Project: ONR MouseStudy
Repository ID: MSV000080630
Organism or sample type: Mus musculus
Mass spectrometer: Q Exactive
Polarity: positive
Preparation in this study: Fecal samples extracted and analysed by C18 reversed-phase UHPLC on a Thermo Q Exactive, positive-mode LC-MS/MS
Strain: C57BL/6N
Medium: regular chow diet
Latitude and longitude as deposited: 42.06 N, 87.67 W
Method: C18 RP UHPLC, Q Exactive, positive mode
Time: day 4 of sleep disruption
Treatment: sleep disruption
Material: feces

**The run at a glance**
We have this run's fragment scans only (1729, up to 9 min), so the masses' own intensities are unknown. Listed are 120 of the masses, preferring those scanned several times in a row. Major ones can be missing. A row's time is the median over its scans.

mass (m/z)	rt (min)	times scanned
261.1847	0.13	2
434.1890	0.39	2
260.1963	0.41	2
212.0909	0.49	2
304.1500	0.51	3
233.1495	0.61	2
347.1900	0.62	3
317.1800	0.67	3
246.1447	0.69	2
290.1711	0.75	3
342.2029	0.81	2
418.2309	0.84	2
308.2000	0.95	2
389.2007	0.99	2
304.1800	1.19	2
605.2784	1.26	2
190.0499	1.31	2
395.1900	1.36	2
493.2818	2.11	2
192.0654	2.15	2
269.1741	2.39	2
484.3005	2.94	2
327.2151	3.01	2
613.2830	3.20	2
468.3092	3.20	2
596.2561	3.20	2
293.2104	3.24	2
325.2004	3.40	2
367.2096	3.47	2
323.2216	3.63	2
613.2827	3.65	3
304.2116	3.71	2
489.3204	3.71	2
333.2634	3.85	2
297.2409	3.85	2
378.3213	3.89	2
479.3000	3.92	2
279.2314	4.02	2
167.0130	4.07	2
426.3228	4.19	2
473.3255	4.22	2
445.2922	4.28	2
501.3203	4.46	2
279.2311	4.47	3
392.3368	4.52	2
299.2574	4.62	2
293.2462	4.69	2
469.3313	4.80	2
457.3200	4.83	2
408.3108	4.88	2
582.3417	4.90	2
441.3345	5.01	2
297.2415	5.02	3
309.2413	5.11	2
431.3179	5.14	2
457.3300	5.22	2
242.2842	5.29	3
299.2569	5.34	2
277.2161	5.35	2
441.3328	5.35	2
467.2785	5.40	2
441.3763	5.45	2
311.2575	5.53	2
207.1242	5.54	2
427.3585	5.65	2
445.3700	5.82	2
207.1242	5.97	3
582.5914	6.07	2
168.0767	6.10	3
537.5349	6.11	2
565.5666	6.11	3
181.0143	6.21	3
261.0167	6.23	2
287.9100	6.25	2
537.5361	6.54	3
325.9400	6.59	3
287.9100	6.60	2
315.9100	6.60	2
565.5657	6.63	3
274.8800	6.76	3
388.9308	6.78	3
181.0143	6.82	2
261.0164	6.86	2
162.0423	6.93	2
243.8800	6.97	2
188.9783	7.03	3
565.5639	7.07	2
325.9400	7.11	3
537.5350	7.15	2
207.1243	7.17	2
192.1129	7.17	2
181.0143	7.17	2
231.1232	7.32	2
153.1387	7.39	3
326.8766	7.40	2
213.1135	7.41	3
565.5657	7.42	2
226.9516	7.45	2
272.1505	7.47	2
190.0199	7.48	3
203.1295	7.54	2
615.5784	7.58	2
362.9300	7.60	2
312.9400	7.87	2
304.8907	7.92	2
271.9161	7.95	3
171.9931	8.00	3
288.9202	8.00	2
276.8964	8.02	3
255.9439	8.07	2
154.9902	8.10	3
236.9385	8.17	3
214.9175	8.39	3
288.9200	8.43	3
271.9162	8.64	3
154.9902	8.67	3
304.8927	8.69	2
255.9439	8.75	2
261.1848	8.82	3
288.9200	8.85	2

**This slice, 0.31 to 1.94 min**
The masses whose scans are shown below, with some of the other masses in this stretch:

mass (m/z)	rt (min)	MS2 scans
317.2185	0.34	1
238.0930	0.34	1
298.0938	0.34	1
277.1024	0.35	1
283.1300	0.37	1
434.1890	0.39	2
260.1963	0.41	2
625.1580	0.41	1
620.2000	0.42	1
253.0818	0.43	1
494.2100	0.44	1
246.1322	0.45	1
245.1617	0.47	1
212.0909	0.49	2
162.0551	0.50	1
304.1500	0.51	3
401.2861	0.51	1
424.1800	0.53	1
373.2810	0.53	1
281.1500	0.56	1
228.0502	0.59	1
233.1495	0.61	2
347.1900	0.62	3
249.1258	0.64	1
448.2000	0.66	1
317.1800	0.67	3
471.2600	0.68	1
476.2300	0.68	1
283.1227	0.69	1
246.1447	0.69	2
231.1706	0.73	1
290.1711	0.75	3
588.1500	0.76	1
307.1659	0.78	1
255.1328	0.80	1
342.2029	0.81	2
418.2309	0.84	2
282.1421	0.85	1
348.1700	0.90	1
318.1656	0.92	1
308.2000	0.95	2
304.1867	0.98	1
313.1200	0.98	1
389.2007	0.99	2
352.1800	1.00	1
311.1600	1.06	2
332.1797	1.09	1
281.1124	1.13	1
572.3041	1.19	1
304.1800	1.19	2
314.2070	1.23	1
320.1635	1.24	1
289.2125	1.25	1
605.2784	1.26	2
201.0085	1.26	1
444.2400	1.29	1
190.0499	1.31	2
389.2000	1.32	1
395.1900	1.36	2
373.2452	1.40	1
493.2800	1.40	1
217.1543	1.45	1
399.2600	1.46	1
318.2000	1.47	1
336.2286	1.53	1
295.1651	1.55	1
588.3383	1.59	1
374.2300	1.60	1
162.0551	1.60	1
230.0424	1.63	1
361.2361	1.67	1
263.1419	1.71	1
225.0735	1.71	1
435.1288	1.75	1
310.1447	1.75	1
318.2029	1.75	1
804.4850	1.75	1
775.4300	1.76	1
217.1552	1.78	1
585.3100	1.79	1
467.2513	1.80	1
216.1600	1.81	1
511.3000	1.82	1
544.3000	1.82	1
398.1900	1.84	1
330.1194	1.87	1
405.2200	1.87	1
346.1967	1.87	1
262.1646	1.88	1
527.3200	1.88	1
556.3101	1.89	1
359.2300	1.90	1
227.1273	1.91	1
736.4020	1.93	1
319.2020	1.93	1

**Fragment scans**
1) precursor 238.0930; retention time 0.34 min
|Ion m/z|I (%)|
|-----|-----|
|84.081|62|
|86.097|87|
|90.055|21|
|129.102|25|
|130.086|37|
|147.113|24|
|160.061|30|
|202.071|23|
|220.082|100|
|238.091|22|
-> Mass differences fit H2O to 220.082, 2 H2O to 202.071. Low-mass fragments fit 90.055 C3H8NO2+. No formula scored well. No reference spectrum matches.

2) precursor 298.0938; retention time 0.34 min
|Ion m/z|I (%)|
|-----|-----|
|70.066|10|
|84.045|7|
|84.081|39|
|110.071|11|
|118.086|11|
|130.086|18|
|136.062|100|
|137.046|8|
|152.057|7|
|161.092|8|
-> Low-mass fragments fit 118.086 C5H12NO2+, 84.081 C5H10N+, 84.045 C4H6NO+, 70.066 C4H8N+. No formula scored well. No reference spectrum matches.

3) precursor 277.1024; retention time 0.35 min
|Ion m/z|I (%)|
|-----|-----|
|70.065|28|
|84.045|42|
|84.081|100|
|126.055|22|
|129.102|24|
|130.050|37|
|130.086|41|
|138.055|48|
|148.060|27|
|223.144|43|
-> Mass differences fit C5H7NO3 to 148.060. Tentatively .gamma.-Glutamyl-L-glutamic Acid, NC(CCC(=O)NC(CCC(=O)O)C(=O)O)C(=O)O or a related isomer (C10H16N2O7, [M+H]+). Estimated probability 0.58.
Chance of each structure for C10H16N2O7 [M+H]+:
.gamma.-Glutamyl-L-glutamic Acid, NC(CCC(=O)NC(CCC(=O)O)C(=O)O)C(=O)O, p=34%
Glu-glu, NC(CCC(=O)O)C(=O)NC(CCC(=O)O)C(=O)O, p=5%
none of these, p=61%

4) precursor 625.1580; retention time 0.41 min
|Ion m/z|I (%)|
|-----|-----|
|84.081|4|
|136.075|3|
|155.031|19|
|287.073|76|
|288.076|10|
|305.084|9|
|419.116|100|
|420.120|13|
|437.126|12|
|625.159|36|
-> Peaks explained: 305.084 C10H18NaO9+, 287.073 C10H16NaO8+, 155.031 C5H8NaO4+. Ion C22H34NaO19+, likely [M+Na]+ of C22H34O19; structure open. Estimated probability 0.80. Likely class: Organooxygen compounds.
Chance of each structure for C22H34O19 [M+Na]+:
Ribocitrin, O=C(O)CCC(CC(=O)O)(OC1OC(CO)C(OC2OC(CO)C(O)C2OC2OC(CO)C(O)C2O)C1O)C(=O)O, p=46%
O=C(O)CCC(CC(=O)O)(OC1OC(CO)C(OC2OC(CO)C(O)C2O)C1OC1OC(CO)C(O)C1O)C(=O)O, p=18%
none of these, p=36%

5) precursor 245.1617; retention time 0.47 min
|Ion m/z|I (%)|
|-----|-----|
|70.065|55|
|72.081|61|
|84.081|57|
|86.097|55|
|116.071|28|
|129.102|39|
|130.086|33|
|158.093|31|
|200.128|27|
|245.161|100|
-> Assigned product ions: 86.097 C5H12N+, 84.081 C5H10N+, 72.081 C4H10N+, 70.065 C4H8N+. Ion C10H21N4O3+, likely [M+H]+ of C10H20N4O3; structure open. Estimated probability 0.88. Likely class: Carboxylic acids and derivatives.
Chance of each structure for C10H20N4O3 [M+H]+:
C4:0 N-Acyl Arginine, CCCC(=O)NC(CCCNC(=N)N)C(=O)O (in silico), p=7%
CC(C)C(=O)NC(CCCNC(=N)N)C(=O)O (in silico), p=4%
none of these, p=89%

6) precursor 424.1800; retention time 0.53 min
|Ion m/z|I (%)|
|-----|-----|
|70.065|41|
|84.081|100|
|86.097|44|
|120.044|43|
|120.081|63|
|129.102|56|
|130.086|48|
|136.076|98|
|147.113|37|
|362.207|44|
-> Low-mass fragments fit 120.081 C8H10N+, 86.097 C5H12N+, 84.081 C5H10N+, 70.065 C4H8N+. No formula scored well. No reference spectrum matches.

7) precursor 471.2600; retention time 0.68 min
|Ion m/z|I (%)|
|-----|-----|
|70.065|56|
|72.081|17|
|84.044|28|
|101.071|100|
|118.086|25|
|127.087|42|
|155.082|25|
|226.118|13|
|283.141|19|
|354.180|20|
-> Assigned ions: 127.087 C6H11N2O+, 101.071 C4H9N2O+, 84.044 C4H6NO+, 70.065 C4H8N+. Ion C20H35N6O7+, likely [M+H]+ of C20H34N6O7; structure open. Estimated probability 0.82. Likely class: Polypeptides.
Chance of each structure for C20H34N6O7 [M+H]+:
CC(NC(=O)C(CCC(N)=O)NC(=O)C1CCCN1C(=O)CN)C(=O)NC(C(=O)O)C(C)C (in silico), p=12%
none of these, p=88%

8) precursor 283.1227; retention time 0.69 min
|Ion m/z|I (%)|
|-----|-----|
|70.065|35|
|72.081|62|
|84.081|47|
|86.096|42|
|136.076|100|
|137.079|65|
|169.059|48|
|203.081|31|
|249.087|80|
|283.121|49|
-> Low-mass fragments fit 86.096 C5H12N+, 84.081 C5H10N+, 72.081 C4H10N+, 70.065 C4H8N+. No formula scored well. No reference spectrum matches.

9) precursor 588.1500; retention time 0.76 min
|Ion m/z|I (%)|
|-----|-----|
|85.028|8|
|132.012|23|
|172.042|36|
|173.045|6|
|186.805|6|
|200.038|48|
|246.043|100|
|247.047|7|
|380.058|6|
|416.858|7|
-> Low-mass fragments fit 85.028 C4H5O2+. No formula scored well. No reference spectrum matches.

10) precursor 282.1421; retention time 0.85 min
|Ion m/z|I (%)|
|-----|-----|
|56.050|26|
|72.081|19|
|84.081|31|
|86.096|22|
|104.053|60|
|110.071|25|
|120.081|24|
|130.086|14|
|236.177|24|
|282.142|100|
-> Ion C11H21N3NaO4+, likely [M+Na]+ of C11H21N3O4; structure open. Estimated probability 0.93. Likely class: Carboxylic acids and derivatives. Another ion of the same compound would help confirm this.

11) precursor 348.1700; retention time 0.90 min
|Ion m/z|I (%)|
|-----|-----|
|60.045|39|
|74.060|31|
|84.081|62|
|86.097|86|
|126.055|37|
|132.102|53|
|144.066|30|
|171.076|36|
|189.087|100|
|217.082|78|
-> Low-mass fragments fit 144.066 C6H10NO3+, 86.097 C5H12N+, 84.081 C5H10N+, 74.060 C3H8NO+, 60.045 C2H6NO+. No formula scored well. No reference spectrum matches.

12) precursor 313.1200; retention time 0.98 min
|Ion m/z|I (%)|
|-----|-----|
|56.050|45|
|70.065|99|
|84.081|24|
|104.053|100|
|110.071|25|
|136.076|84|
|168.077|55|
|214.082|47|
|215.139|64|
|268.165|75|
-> Ion C14H21N2O4S+, likely [M+H]+ of C14H20N2O4S; structure open. Estimated probability 0.81. Likely class: Carboxylic acids and derivatives.
Chance of each structure for C14H20N2O4S [M+H]+:
Methionyl-tyrosine, CSCCC(N)C(=O)NC(Cc1ccc(O)cc1)C(=O)O, p=49%
Tyr-Met, CSCCC(NC(=O)C(N)Cc1ccc(O)cc1)C(=O)O, p=4%
none of these, p=47%

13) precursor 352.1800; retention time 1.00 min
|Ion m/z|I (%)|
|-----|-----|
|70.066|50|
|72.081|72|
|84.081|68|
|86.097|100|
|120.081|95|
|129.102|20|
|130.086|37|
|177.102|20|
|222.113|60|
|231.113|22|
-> Low-mass fragments fit 120.081 C8H10N+, 86.097 C5H12N+, 84.081 C5H10N+, 72.081 C4H10N+, 70.066 C4H8N+. No formula scored well. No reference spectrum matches.

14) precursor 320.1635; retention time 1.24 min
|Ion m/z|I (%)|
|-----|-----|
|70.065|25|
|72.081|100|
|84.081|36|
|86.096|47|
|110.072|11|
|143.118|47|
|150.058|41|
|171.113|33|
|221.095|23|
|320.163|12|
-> Peaks explained: 171.113 C8H15N2O2+, 150.058 C5H12NO2S+, 143.118 C7H15N2O+, 86.096 C5H12N+, 84.081 C5H10N+, 72.081 C4H10N+. Ion C13H26N3O4S+, likely [M+H]+ of C13H25N3O4S; structure open. Estimated probability 0.97.
Chance of each structure for C13H25N3O4S [M+H]+:
Val-Ala-Met, CSCCC(NC(=O)C(C)NC(=O)C(N)C(C)C)C(=O)O, p=28%
none of these, p=72%

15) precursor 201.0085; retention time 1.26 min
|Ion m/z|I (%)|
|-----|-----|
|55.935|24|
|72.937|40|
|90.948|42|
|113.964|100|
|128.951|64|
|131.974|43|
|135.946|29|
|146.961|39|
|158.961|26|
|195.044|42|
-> Likely inorganic or metal-containing ion. Estimated probability 0.80.

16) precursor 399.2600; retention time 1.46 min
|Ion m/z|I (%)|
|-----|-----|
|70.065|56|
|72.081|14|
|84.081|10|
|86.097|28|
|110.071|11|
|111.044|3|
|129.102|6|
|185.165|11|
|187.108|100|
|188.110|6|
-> Fragment formulas: 187.108 C8H15N2O3+, 70.065 C4H8N+. Ion C19H35N4O5+, likely [M+H]+ of C19H34N4O5; structure open. Estimated probability 0.98. Likely class: Polypeptides.
Chance of each structure for C19H34N4O5 [M+H]+:
CC(C)CC(N)C(=O)NC(C(=O)N1CCCC1C(=O)NC(C)C(=O)O)C(C)C (in silico), p=6%
CCC(C)C(N)C(=O)NC(C(=O)N1CCCC1C(=O)NC(C)C(=O)O)C(C)C (in silico), p=4%
CCC(C)C(NC(=O)C(N)C(C)C)C(=O)N1CCCC1C(=O)NC(C)C(=O)O (in silico), p=4%
none of these, p=86%

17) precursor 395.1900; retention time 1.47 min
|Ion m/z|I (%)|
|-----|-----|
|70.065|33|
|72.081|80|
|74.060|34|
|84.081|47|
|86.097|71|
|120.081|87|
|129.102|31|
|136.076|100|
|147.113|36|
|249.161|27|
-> Assigned ions: 147.113 C6H15N2O2+, 136.076 C8H10NO+, 120.081 C8H10N+, 86.097 C5H12N+, 84.081 C5H10N+, 72.081 C4H10N+. Ion C18H27N4O6+, likely [M+H]+ of C18H26N4O6; structure open. Estimated probability 0.92.

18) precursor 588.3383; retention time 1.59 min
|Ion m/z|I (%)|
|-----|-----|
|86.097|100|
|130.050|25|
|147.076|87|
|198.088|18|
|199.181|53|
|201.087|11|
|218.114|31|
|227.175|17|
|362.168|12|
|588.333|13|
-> Assigned product ions: 199.181 C11H23N2O+, 147.076 C5H11N2O3+, 130.050 C5H8NO3+, 86.097 C5H12N+. Ion C25H46N7O9+, likely [M+H]+ of C25H45N7O9; structure open. Estimated probability 0.92. Likely class: Polypeptides.

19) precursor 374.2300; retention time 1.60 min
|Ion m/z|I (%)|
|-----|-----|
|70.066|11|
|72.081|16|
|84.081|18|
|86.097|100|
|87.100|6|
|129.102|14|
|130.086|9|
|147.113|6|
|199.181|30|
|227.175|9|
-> Fragment formulas: 199.181 C11H23N2O+, 129.102 C6H13N2O+, 86.097 C5H12N+, 84.081 C5H10N+, 72.081 C4H10N+, 70.066 C4H8N+. Tentatively Ile-Ile-Glu, CCC(C)C(N)C(=O)NC(C(=O)NC(CCC(=O)O)C(=O)O)C(C)CC or a related isomer (C17H31N3O6, [M+H]+). Estimated probability 0.51.
Chance of each structure for C17H31N3O6 [M+H]+:
Ile-Ile-Glu, CCC(C)C(N)C(=O)NC(C(=O)NC(CCC(=O)O)C(=O)O)C(C)CC, p=16%
Leu-Leu-Glu, CC(C)CC(N)C(=O)NC(CC(C)C)C(=O)NC(CCC(=O)O)C(=O)O, p=10%
Ile-Leu-Glu, CCC(C)C(N)C(=O)NC(CC(C)C)C(=O)NC(CCC(=O)O)C(=O)O, p=7%
Leu-Ile-Glu, CCC(C)C(NC(=O)C(N)CC(C)C)C(=O)NC(CCC(=O)O)C(=O)O, p=5%
none of these, p=62%

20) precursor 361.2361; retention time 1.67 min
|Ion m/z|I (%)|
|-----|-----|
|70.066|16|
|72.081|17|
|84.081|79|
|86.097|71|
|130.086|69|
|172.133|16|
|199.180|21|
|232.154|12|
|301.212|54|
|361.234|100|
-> Assigned product ions: 301.212 C15H29N2O4+, 130.086 C6H12NO2+, 86.097 C5H12N+, 84.081 C5H10N+. Ion C17H33N2O6+, likely [M+H]+ of C17H32N2O6; structure open. Estimated probability 0.89. Likely class: Carboxylic acids and derivatives.

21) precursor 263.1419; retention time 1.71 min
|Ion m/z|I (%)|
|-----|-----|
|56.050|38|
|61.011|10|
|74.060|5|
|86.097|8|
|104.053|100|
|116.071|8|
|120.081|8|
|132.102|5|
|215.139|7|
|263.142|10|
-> Peaks explained: 104.053 C4H10NS+, 56.050 C3H6N+. Ion C11H23N2O3S+, likely [M+H]+ of C11H22N2O3S; structure open. Estimated probability 0.99. Likely class: Carboxylic acids and derivatives.

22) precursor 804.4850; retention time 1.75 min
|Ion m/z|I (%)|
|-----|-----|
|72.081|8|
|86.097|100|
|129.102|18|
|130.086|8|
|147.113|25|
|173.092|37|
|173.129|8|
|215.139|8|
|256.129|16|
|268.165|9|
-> Low-mass fragments fit 86.097 C5H12N+, 72.081 C4H10N+. No formula scored well. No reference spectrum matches.

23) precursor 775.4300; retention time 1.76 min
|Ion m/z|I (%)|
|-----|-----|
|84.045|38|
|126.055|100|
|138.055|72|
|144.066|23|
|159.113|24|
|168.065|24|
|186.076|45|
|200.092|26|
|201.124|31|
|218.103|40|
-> Low-mass fragments fit 144.066 C6H10NO3+, 84.045 C4H6NO+. No formula scored well. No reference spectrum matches.

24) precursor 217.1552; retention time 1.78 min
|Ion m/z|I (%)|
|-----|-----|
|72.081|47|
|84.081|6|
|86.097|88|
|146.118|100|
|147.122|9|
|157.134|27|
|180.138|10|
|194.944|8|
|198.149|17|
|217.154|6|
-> Assigned ions: 146.118 C7H16NO2+, 86.097 C5H12N+. Ion C10H21N2O3+, likely [M+H]+ of C10H20N2O3; structure open. Estimated probability 0.95. Likely class: Carboxylic acids and derivatives.

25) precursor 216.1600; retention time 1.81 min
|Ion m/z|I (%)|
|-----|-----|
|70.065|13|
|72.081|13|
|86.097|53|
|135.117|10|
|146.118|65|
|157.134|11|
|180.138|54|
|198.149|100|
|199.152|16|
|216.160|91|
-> Assigned ions: 198.149 C11H20NO2+, 146.118 C7H16NO2+. Ion C11H22NO3+, likely [M+H]+ of C11H21NO3; structure open. Estimated probability 0.89.

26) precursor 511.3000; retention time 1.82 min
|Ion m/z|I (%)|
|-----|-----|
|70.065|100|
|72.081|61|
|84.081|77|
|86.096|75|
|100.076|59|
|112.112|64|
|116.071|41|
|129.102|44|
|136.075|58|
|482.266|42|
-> Low-mass fragments fit 112.112 C7H14N+, 86.096 C5H12N+, 84.081 C5H10N+, 72.081 C4H10N+, 70.065 C4H8N+. Ranked ion formulas (unconfirmed): C26H43N2O8+ 0.10. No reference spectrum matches.

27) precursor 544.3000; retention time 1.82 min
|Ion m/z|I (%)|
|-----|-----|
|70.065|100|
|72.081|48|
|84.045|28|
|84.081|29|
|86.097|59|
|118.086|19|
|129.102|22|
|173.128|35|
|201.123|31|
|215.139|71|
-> Fragment formulas: 215.139 C10H19N2O3+, 70.065 C4H8N+. Tentative composition C24H42N5O9+. Estimated probability 0.78.

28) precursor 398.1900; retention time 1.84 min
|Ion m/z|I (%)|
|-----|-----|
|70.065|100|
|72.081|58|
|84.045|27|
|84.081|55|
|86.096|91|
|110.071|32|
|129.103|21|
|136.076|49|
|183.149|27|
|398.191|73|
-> Fragments: 86.096 C5H12N+, 70.065 C4H8N+. Tentative composition C18H28N3O7+. Estimated probability 0.74.

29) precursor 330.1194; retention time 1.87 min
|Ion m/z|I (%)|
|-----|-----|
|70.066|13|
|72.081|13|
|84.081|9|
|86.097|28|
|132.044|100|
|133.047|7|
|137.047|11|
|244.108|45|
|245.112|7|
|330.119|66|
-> Low-mass fragments fit 86.097 C5H12N+, 84.081 C5H10N+, 72.081 C4H10N+, 70.066 C4H8N+. No formula scored well. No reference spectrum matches.

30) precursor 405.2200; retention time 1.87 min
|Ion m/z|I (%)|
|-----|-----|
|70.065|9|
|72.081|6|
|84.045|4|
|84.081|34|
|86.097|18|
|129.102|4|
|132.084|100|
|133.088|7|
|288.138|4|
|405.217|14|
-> Low-mass fragments fit 86.097 C5H12N+, 84.081 C5H10N+, 72.081 C4H10N+, 70.065 C4H8N+. Ranked ion formulas (unconfirmed): C22H33N2O3S+ 0.20. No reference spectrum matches.

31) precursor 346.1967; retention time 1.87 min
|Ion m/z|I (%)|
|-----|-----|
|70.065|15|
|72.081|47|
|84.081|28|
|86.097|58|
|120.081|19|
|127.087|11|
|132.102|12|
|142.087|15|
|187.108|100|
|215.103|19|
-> Fragments: 187.108 C8H15N2O3+, 86.097 C5H12N+, 84.081 C5H10N+, 72.081 C4H10N+. Ion C15H28N3O6+, likely [M+H]+ of C15H27N3O6; structure open. Estimated probability 0.94. Likely class: Polypeptides.
Chance of each structure for C15H27N3O6 [M+H]+:
Val-Asp-Ile, CCC(C)C(NC(=O)C(CC(=O)O)NC(=O)C(N)C(C)C)C(=O)O, p=9%
Val-Asp-Leu, CC(C)CC(NC(=O)C(CC(=O)O)NC(=O)C(N)C(C)C)C(=O)O, p=7%
none of these, p=84%

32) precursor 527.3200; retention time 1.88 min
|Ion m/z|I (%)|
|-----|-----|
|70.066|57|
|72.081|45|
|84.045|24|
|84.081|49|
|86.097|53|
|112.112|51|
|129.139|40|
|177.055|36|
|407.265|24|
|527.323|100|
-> Assigned product ions: 112.112 C7H14N+, 86.097 C5H12N+, 84.081 C5H10N+, 70.066 C4H8N+. Tentative composition C29H43N4O5+. Estimated probability 0.53.

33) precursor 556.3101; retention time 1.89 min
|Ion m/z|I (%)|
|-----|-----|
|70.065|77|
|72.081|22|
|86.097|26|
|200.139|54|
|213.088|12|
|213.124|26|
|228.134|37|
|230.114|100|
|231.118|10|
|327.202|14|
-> Assigned ions: 228.134 C10H18N3O3+, 200.139 C9H18N3O2+, 86.097 C5H12N+, 70.065 C4H8N+. Ion C24H42N7O8+, likely [M+H]+ of C24H41N7O8; structure open. Estimated probability 0.95.
Chance of each structure for C24H41N7O8 [M+H]+:
CCC(C)C(NC(=O)C(N)CC(N)=O)C(=O)NC(C(=O)N1CCCC1C(=O)NC(CC(N)=O)C(=O)O)C(C)C (in silico), p=12%
CC(C)CC(NC(=O)C(N)CC(N)=O)C(=O)NC(C(=O)N1CCCC1C(=O)NC(CC(N)=O)C(=O)O)C(C)C (in silico), p=3%
none of these, p=85%

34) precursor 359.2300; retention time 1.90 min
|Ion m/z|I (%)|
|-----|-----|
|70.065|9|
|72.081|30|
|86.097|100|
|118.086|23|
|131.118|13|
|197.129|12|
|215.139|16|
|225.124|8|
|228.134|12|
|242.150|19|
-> Fragment formulas: 118.086 C5H12NO2+, 86.097 C5H12N+, 72.081 C4H10N+. Tentatively Ile-Gln-Val, CCC(C)C(N)C(=O)NC(CCC(N)=O)C(=O)NC(C(=O)O)C(C)C or a related isomer (C16H30N4O5, [M+H]+). Estimated probability 0.52. Likely class: Carboxylic acids and derivatives.
Chance of each structure for C16H30N4O5 [M+H]+:
Ile-Gln-Val, CCC(C)C(N)C(=O)NC(CCC(N)=O)C(=O)NC(C(=O)O)C(C)C, p=38%
Leu-Gln-Val, CC(C)CC(N)C(=O)NC(CCC(N)=O)C(=O)NC(C(=O)O)C(C)C, p=11%
none of these, p=51%

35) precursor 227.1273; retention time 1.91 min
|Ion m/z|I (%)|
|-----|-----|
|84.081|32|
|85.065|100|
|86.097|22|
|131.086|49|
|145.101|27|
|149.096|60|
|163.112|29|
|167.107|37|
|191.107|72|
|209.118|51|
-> Mass differences fit H2O to 209.118, 2 H2O to 191.107, C2H4O2 to 167.107, CH2O2 + H2O to 163.112. Low-mass fragments fit 86.097 C5H12N+, 84.081 C5H10N+. No formula scored well. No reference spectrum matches.

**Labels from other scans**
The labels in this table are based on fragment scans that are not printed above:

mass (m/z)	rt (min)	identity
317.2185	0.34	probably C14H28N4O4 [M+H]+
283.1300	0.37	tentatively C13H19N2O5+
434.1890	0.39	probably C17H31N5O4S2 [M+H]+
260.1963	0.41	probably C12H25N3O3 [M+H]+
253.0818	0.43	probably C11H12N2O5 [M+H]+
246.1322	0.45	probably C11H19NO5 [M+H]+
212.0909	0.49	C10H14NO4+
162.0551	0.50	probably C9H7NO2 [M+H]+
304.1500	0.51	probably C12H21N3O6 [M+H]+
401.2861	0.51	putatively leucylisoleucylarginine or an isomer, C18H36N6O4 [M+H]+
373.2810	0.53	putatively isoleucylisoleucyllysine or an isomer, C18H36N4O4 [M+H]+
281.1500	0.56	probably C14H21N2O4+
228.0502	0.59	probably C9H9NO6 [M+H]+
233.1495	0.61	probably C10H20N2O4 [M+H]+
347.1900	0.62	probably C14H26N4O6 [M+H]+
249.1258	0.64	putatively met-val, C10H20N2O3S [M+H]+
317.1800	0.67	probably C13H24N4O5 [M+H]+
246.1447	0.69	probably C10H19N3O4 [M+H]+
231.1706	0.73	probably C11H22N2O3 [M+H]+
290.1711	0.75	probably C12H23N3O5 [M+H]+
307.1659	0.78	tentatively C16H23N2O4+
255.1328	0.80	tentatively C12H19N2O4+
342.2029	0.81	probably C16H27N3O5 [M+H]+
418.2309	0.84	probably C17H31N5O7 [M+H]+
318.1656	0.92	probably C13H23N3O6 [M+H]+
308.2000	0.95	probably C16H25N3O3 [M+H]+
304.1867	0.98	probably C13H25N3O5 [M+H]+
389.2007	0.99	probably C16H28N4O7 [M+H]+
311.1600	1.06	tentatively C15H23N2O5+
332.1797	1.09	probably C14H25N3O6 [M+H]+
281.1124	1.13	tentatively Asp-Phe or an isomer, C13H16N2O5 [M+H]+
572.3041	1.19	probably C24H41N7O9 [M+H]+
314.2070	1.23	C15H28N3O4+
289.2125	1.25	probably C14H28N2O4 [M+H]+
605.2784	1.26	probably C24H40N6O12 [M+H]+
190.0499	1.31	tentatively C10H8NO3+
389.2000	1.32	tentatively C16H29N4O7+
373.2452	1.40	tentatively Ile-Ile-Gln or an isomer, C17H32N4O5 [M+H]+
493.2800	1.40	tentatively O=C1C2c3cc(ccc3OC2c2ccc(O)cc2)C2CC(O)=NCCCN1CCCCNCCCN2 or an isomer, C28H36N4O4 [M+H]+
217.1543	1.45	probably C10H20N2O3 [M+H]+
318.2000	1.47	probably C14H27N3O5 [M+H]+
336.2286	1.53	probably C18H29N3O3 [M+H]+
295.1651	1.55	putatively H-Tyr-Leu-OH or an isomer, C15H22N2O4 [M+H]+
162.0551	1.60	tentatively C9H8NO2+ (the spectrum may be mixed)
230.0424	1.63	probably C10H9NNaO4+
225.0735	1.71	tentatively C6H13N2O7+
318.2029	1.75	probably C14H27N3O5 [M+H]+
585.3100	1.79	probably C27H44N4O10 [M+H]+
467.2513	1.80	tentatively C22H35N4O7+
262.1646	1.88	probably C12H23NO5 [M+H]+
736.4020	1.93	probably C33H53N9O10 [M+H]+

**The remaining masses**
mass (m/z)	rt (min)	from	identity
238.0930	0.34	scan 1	no label
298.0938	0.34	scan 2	no label
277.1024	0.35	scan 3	tentatively .gamma.-Glutamyl-L-glutamic Acid or an isomer, C10H16N2O7 [M+H]+
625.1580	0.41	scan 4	probably C22H34O19 [M+Na]+
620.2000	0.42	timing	probably [M+NH4]+ of the molecule that gives 625.1580 (C22H34O19)
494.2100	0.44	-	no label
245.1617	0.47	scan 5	probably C10H20N4O3 [M+H]+
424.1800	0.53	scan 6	no label
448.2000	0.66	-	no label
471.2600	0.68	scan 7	probably C20H34N6O7 [M+H]+
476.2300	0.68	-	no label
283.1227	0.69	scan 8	no label
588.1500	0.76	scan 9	no label
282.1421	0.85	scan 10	probably C11H21N3O4 [M+Na]+
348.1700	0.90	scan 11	no label
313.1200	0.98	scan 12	probably C14H20N2O4S [M+H]+
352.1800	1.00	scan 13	no label
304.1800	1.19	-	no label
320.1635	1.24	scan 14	probably C13H25N3O4S [M+H]+
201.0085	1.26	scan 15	probably an inorganic or metal-containing ion
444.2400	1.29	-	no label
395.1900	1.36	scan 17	probably C18H26N4O6 [M+H]+
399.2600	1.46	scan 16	probably C19H34N4O5 [M+H]+
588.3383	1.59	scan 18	probably C25H45N7O9 [M+H]+
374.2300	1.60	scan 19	tentatively Ile-Ile-Glu or an isomer, C17H31N3O6 [M+H]+
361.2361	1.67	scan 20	probably C17H32N2O6 [M+H]+
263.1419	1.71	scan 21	probably C11H22N2O3S [M+H]+
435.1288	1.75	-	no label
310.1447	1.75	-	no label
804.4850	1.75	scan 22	no label
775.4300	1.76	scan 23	no label
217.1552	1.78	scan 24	probably C10H20N2O3 [M+H]+
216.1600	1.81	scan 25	probably C11H21NO3 [M+H]+
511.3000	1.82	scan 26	no label
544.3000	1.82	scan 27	tentatively C24H42N5O9+
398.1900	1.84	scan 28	tentatively C18H28N3O7+
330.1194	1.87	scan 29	no label
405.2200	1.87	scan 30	no label
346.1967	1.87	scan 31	probably C15H27N3O6 [M+H]+
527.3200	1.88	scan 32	tentatively C29H43N4O5+
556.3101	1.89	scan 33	probably C24H41N7O8 [M+H]+
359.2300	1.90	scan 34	tentatively Ile-Gln-Val or an isomer, C16H30N4O5 [M+H]+
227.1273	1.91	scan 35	no label
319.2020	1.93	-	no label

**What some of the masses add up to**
- At 0.41 min, 2 masses probably come from one molecule, C22H34O19: 625.1580 [M+Na]+ and 620.2000 [M+NH4]+.